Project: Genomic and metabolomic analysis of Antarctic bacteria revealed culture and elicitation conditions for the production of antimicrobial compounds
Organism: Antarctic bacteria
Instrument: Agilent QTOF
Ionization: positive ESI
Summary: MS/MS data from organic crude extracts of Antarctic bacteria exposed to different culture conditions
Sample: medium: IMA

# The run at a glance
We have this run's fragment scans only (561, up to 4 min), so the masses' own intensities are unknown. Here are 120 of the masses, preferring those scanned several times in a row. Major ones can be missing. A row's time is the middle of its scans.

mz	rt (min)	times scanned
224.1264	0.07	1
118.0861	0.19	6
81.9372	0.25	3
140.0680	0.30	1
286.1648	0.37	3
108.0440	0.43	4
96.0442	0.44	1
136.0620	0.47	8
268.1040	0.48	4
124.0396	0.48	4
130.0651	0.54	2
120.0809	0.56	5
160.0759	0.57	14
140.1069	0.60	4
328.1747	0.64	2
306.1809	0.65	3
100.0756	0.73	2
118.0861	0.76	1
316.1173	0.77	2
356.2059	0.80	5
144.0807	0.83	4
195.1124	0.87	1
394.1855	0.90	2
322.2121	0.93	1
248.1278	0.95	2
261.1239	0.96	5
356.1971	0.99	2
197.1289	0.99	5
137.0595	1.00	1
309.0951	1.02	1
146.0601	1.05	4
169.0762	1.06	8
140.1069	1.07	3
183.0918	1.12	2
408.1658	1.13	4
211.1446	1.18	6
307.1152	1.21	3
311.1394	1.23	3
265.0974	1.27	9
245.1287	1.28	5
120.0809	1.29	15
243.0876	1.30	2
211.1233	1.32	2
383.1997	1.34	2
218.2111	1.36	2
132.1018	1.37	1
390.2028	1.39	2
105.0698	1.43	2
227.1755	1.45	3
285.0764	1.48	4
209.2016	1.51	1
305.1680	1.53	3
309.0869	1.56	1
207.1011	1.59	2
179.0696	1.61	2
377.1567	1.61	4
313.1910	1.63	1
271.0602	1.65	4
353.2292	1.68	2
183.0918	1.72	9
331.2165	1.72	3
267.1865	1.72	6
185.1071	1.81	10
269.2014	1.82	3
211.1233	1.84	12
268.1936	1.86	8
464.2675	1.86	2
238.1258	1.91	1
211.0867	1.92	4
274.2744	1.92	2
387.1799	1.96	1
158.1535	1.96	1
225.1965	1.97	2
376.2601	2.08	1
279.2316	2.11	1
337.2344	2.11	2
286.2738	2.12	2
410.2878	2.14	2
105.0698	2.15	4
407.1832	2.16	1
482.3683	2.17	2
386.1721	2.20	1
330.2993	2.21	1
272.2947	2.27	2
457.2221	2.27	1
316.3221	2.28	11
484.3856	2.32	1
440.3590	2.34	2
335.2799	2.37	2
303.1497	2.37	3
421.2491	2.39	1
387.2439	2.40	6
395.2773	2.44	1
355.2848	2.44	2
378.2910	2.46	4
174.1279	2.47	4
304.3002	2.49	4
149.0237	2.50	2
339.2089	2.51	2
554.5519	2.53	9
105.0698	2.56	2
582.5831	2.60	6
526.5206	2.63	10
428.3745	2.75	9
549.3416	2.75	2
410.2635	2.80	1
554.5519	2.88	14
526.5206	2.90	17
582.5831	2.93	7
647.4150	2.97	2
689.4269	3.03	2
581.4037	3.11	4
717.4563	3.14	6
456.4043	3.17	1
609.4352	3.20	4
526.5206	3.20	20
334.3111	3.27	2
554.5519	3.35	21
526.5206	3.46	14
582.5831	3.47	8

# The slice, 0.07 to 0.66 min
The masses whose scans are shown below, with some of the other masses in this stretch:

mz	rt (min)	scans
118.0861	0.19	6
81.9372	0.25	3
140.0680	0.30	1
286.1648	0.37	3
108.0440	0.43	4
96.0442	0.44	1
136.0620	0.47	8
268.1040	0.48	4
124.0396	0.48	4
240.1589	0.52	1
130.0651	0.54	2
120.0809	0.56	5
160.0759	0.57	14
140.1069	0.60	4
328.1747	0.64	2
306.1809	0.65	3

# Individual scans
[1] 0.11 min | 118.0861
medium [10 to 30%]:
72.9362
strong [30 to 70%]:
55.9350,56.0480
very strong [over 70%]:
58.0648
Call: Ion formula C5H12NO2+; adduct and structure open. (p = 0.92).
Peak formulas, by exact mass: 58.0648 C3H8N+ loss of C2H4O2 | 56.0480 C3H6N+ loss of C2H6O2

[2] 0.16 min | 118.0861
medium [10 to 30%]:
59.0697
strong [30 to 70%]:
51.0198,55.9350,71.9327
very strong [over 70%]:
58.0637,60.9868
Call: Ion formula C5H12NO2+; adduct and structure open. A better scan would help confirm this. Some main peaks are unassigned, so the spectrum may be mixed.

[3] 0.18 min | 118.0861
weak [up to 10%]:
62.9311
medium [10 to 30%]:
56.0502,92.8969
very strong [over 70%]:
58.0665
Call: Ion formula C5H12NO2+; adduct and structure open. (p = 1.00).
Peak formulas, by exact mass: 58.0665 C3H8N+ loss of C2H4O2 | 56.0502 C3H6N+ loss of C2H6O2

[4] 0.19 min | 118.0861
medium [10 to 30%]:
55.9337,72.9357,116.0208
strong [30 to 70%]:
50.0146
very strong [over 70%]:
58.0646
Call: Best ion formula, uncertain: C5H12NO2+. (p = 0.81).
Peak formulas, by exact mass: 58.0646 C3H8N+ loss of C2H4O2

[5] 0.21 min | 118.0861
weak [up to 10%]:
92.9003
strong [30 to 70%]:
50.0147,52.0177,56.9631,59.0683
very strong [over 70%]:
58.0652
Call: Best ion formula, uncertain: C5H12NO2+. (p = 0.79). Class: Carboxylic acids and derivatives.
Peak formulas, by exact mass: 58.0652 C3H8N+ loss of C2H4O2 | 52.0177 C3H2N+

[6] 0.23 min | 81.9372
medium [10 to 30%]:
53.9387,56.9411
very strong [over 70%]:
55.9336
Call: Likely inorganic or metal-containing ion. (p = 0.80)

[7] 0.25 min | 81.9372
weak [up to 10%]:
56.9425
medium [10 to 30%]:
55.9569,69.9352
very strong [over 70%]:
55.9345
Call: Likely inorganic or metal-containing ion. (p = 0.80)

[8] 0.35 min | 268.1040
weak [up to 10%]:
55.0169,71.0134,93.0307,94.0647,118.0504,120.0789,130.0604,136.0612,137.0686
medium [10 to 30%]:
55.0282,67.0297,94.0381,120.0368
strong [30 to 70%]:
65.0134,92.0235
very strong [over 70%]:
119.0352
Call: C10H13N5O4, [M+H]+: Adenosine or an isomer (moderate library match). Nc1ncnc2c1ncn2C1OC(CO)C(O)C1O. (Purine nucleosides).
Peak formulas, by exact mass: 119.0352 C5H3N4+ | 92.0235 C4H2N3+ | 71.0134 C3H3O2+ | 67.0297 C3H3N2+ | 65.0134 C3HN2+ | 55.0282 C2H3N2+

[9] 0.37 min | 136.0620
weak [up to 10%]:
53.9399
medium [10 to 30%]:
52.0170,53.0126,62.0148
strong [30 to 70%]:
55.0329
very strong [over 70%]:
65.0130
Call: Ion formula C5H6N5+; adduct and structure open. May be an in-source fragment. (p = 1.00).
Peak formulas, by exact mass: 65.0130 C3HN2+ loss of C2H5N3 | 53.0126 C2HN2+ loss of C3H5N3 | 52.0170 C3H2N+ loss of C2H4N4

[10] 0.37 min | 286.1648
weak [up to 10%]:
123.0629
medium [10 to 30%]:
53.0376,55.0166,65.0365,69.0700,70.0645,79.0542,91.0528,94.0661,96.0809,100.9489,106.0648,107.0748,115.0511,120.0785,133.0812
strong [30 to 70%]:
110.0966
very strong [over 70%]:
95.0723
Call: Low-mass fragments fit 110.0966 C7H12N+, 96.0809 C6H10N+, 94.0661 C6H8N+, 79.0542 C6H7+, 70.0645 C4H8N+, 69.0700 C5H9+, 55.0166 C3H3O+. Commonly read as 70.0645 (proline immonium), though other structures fit. No confident formula. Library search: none.

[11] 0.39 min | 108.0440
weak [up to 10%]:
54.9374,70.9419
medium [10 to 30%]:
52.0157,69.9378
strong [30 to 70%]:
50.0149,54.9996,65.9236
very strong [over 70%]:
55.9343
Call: Ion formula C6H6NO+; adduct and structure open. A better scan would help confirm this. Some main peaks are unassigned, so the spectrum may be mixed.

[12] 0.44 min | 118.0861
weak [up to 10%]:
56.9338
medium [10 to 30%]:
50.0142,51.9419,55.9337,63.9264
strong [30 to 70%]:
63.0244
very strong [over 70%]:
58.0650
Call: Ion formula C5H12NO2+; adduct and structure open. A better scan would help confirm this. (p = 0.96).
Peak formulas, by exact mass: 58.0650 C3H8N+ loss of C2H4O2

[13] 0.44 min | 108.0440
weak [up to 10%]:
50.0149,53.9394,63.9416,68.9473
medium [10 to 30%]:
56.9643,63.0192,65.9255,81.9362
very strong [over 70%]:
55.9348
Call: Ion formula C6H6NO+; adduct and structure open. A better scan would help confirm this. Some main peaks are unassigned, so the spectrum may be mixed.

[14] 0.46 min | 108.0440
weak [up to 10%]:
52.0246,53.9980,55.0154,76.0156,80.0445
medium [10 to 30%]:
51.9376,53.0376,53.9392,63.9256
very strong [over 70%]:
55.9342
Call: Best ion formula, uncertain: C6H6NO+. Some main peaks are unassigned, so the spectrum may be mixed.

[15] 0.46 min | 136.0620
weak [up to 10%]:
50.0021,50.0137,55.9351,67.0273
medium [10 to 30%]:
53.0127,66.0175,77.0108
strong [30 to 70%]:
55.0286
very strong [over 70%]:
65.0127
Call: Ion formula C5H6N5+; adduct and structure open. (p = 1.00).
Peak formulas, by exact mass: 67.0273 C3H3N2+ loss of C2H3N3 | 65.0127 C3HN2+ loss of C2H5N3 | 55.0286 C2H3N2+ loss of C3H3N3 | 53.0127 C2HN2+ loss of C3H5N3 | 50.0021 C3N+ loss of C2H6N4

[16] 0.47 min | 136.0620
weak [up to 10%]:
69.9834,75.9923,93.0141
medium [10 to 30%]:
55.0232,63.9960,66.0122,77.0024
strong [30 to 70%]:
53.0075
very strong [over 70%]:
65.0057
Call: Best ion formula, uncertain: C5H6N5+. A better scan would help confirm this. Some main peaks are unassigned, so the spectrum may be mixed.

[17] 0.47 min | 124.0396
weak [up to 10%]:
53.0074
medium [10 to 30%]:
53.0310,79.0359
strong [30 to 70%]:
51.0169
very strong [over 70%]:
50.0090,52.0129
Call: Ion formula C6H6NO2+; adduct and structure open. A better scan would help confirm this. Some main peaks are unassigned, so the spectrum may be mixed.

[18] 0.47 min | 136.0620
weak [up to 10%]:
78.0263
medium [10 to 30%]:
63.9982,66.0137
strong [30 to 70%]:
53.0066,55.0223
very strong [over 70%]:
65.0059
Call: Best ion formula, uncertain: C5H6N5+. A better scan would help confirm this. Some main peaks are unassigned, so the spectrum may be mixed.

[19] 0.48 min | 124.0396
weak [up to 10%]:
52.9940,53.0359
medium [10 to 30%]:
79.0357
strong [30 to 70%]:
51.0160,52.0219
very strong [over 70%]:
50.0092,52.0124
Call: Ion formula C6H6NO2+; adduct and structure open. A better scan would help confirm this. Some main peaks are unassigned, so the spectrum may be mixed.

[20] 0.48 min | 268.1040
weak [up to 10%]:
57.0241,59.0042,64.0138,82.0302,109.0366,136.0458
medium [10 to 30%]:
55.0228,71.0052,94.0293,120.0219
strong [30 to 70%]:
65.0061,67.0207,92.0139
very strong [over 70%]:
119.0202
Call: Likely Adenosine, Nc1ncnc2c1ncn2C1OC(CO)C(O)C1O (C10H13N5O4, [M+H]+). (p = 0.75). Class: Purine nucleosides. A better scan would help confirm this.
Peak formulas, by exact mass: 94.0293 C5H4NO+
Candidates for C10H13N5O4 [M+H]+, with the chance of each: Adenosine, Nc1ncnc2c1ncn2C1OC(CO)C(O)C1O (75%) | something else (25%)

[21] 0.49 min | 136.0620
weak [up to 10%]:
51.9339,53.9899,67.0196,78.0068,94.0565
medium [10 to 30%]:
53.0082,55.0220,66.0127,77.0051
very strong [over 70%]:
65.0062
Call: Best ion formula, uncertain: C5H6N5+. A better scan would help confirm this. Some main peaks are unassigned, so the spectrum may be mixed.

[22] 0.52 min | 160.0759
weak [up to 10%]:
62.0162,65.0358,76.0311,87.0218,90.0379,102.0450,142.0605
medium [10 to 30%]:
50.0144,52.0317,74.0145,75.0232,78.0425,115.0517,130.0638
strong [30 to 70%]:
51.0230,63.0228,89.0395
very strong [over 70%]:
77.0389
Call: Ion C10H10NO+, likely [M+H]+ of C10H9NO; structure open. (p = 0.95).
Peak formulas, by exact mass: 130.0638 C9H8N+ loss of CH2O | 89.0395 C7H5+ loss of C3H5NO | 77.0389 C6H5+ loss of C4H5NO | 63.0228 C5H3+ loss of C5H7NO | 51.0230 C4H3+

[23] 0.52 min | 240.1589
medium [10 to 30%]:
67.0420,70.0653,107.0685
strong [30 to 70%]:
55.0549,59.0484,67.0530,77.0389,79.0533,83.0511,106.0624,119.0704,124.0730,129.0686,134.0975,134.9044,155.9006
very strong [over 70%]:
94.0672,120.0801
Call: Low-mass fragments fit 107.0685 C4H11O3+, 77.0389 C6H5+, 70.0653 C4H8N+, 59.0484 C3H7O+, 55.0549 C4H7+. Commonly read as 70.0653 (proline immonium), though other structures fit. No confident formula. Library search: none.

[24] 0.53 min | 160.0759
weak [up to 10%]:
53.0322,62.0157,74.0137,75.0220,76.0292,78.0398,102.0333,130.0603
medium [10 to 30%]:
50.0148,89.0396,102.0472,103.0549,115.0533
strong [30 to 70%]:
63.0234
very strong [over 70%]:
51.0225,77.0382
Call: Ion formula C10H10NO+; adduct and structure open. (p = 1.00).
Peak formulas, by exact mass: 115.0533 C9H7+ loss of CH3NO | 103.0549 C8H7+ loss of C2H3NO | 102.0333 C7H4N+ loss of C3H6O | 89.0396 C7H5+ loss of C3H5NO | 77.0382 C6H5+ loss of C4H5NO | 63.0234 C5H3+ loss of C5H7NO | 51.0225 C4H3+

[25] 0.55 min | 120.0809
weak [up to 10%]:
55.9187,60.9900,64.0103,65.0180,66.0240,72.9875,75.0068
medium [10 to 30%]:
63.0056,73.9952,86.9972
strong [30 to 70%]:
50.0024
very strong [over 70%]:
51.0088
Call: Ion formula C8H10N+; adduct and structure open. (p = 0.99).
Peak formulas, by exact mass: 50.0024 C3N+ loss of C5H10

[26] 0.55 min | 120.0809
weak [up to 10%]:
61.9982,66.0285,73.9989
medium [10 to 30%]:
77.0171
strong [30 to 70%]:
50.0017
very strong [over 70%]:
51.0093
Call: Ion formula C8H10N+; adduct and structure open. (p = 0.99).
Peak formulas, by exact mass: 50.0017 C3N+ loss of C5H10

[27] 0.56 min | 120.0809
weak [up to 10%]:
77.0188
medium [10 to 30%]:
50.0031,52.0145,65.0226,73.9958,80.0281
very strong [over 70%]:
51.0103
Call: Ion formula C8H10N+; adduct and structure open. (p = 0.99).
Peak formulas, by exact mass: 50.0031 C3N+ loss of C5H10

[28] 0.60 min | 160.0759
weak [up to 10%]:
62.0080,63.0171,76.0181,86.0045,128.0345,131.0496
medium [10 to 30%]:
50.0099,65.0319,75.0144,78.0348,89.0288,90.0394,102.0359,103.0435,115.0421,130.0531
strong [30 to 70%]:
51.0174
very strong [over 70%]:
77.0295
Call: Best ion formula, uncertain: C10H10NO+. Some main peaks are unassigned, so the spectrum may be mixed.

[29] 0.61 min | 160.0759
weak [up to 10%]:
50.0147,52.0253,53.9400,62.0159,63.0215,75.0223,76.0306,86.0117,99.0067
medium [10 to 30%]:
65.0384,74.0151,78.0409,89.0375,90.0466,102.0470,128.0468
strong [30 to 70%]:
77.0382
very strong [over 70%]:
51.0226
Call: Ion formula C10H10NO+; adduct and structure open. (p = 1.00).
Peak formulas, by exact mass: 89.0375 C7H5+ loss of C3H5NO | 77.0382 C6H5+ loss of C4H5NO | 65.0384 C5H5+ loss of C5H5NO | 63.0215 C5H3+ loss of C5H7NO | 51.0226 C4H3+

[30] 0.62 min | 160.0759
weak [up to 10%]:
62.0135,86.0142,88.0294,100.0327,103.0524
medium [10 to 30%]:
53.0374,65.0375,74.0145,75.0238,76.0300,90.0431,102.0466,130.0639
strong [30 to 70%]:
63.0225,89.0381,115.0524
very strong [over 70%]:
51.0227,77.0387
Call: Ion C10H10NO+, likely [M+H]+ of C10H9NO; structure open. (p = 0.96).
Peak formulas, by exact mass: 130.0639 C9H8N+ loss of CH2O | 115.0524 C9H7+ loss of CH3NO | 89.0381 C7H5+ loss of C3H5NO | 77.0387 C6H5+ loss of C4H5NO | 65.0375 C5H5+ loss of C5H5NO | 63.0225 C5H3+ loss of C5H7NO | 53.0374 C4H5+ | 51.0227 C4H3+

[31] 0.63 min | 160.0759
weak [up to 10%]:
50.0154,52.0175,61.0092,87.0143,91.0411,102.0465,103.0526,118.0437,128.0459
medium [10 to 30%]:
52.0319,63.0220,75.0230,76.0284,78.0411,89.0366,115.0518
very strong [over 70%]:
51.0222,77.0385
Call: Ion formula C10H10NO+; adduct and structure open. (p = 1.00).
Peak formulas, by exact mass: 103.0526 C8H7+ loss of C2H3NO | 77.0385 C6H5+ loss of C4H5NO | 63.0220 C5H3+ loss of C5H7NO | 52.0175 C3H2N+ | 51.0222 C4H3+

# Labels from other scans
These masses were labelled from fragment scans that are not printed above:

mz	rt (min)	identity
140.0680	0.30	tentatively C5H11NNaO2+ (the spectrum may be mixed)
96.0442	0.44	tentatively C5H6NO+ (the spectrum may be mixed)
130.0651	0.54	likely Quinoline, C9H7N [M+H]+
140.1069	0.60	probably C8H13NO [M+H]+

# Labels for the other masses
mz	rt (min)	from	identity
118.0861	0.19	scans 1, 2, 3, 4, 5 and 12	C5H12NO2+
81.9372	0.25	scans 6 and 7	probably an inorganic or metal-containing ion
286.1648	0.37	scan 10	unknown
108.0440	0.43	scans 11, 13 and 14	probably C6H6NO+ (the spectrum may be mixed)
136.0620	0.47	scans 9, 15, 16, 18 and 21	C5H6N5+
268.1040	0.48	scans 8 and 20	likely Adenosine, C10H13N5O4 [M+H]+
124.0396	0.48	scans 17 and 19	probably C6H6NO2+ (the spectrum may be mixed)
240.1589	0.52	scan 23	unknown
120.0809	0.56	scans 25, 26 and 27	C8H10N+
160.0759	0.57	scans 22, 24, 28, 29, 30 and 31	probably C10H9NO [M+H]+
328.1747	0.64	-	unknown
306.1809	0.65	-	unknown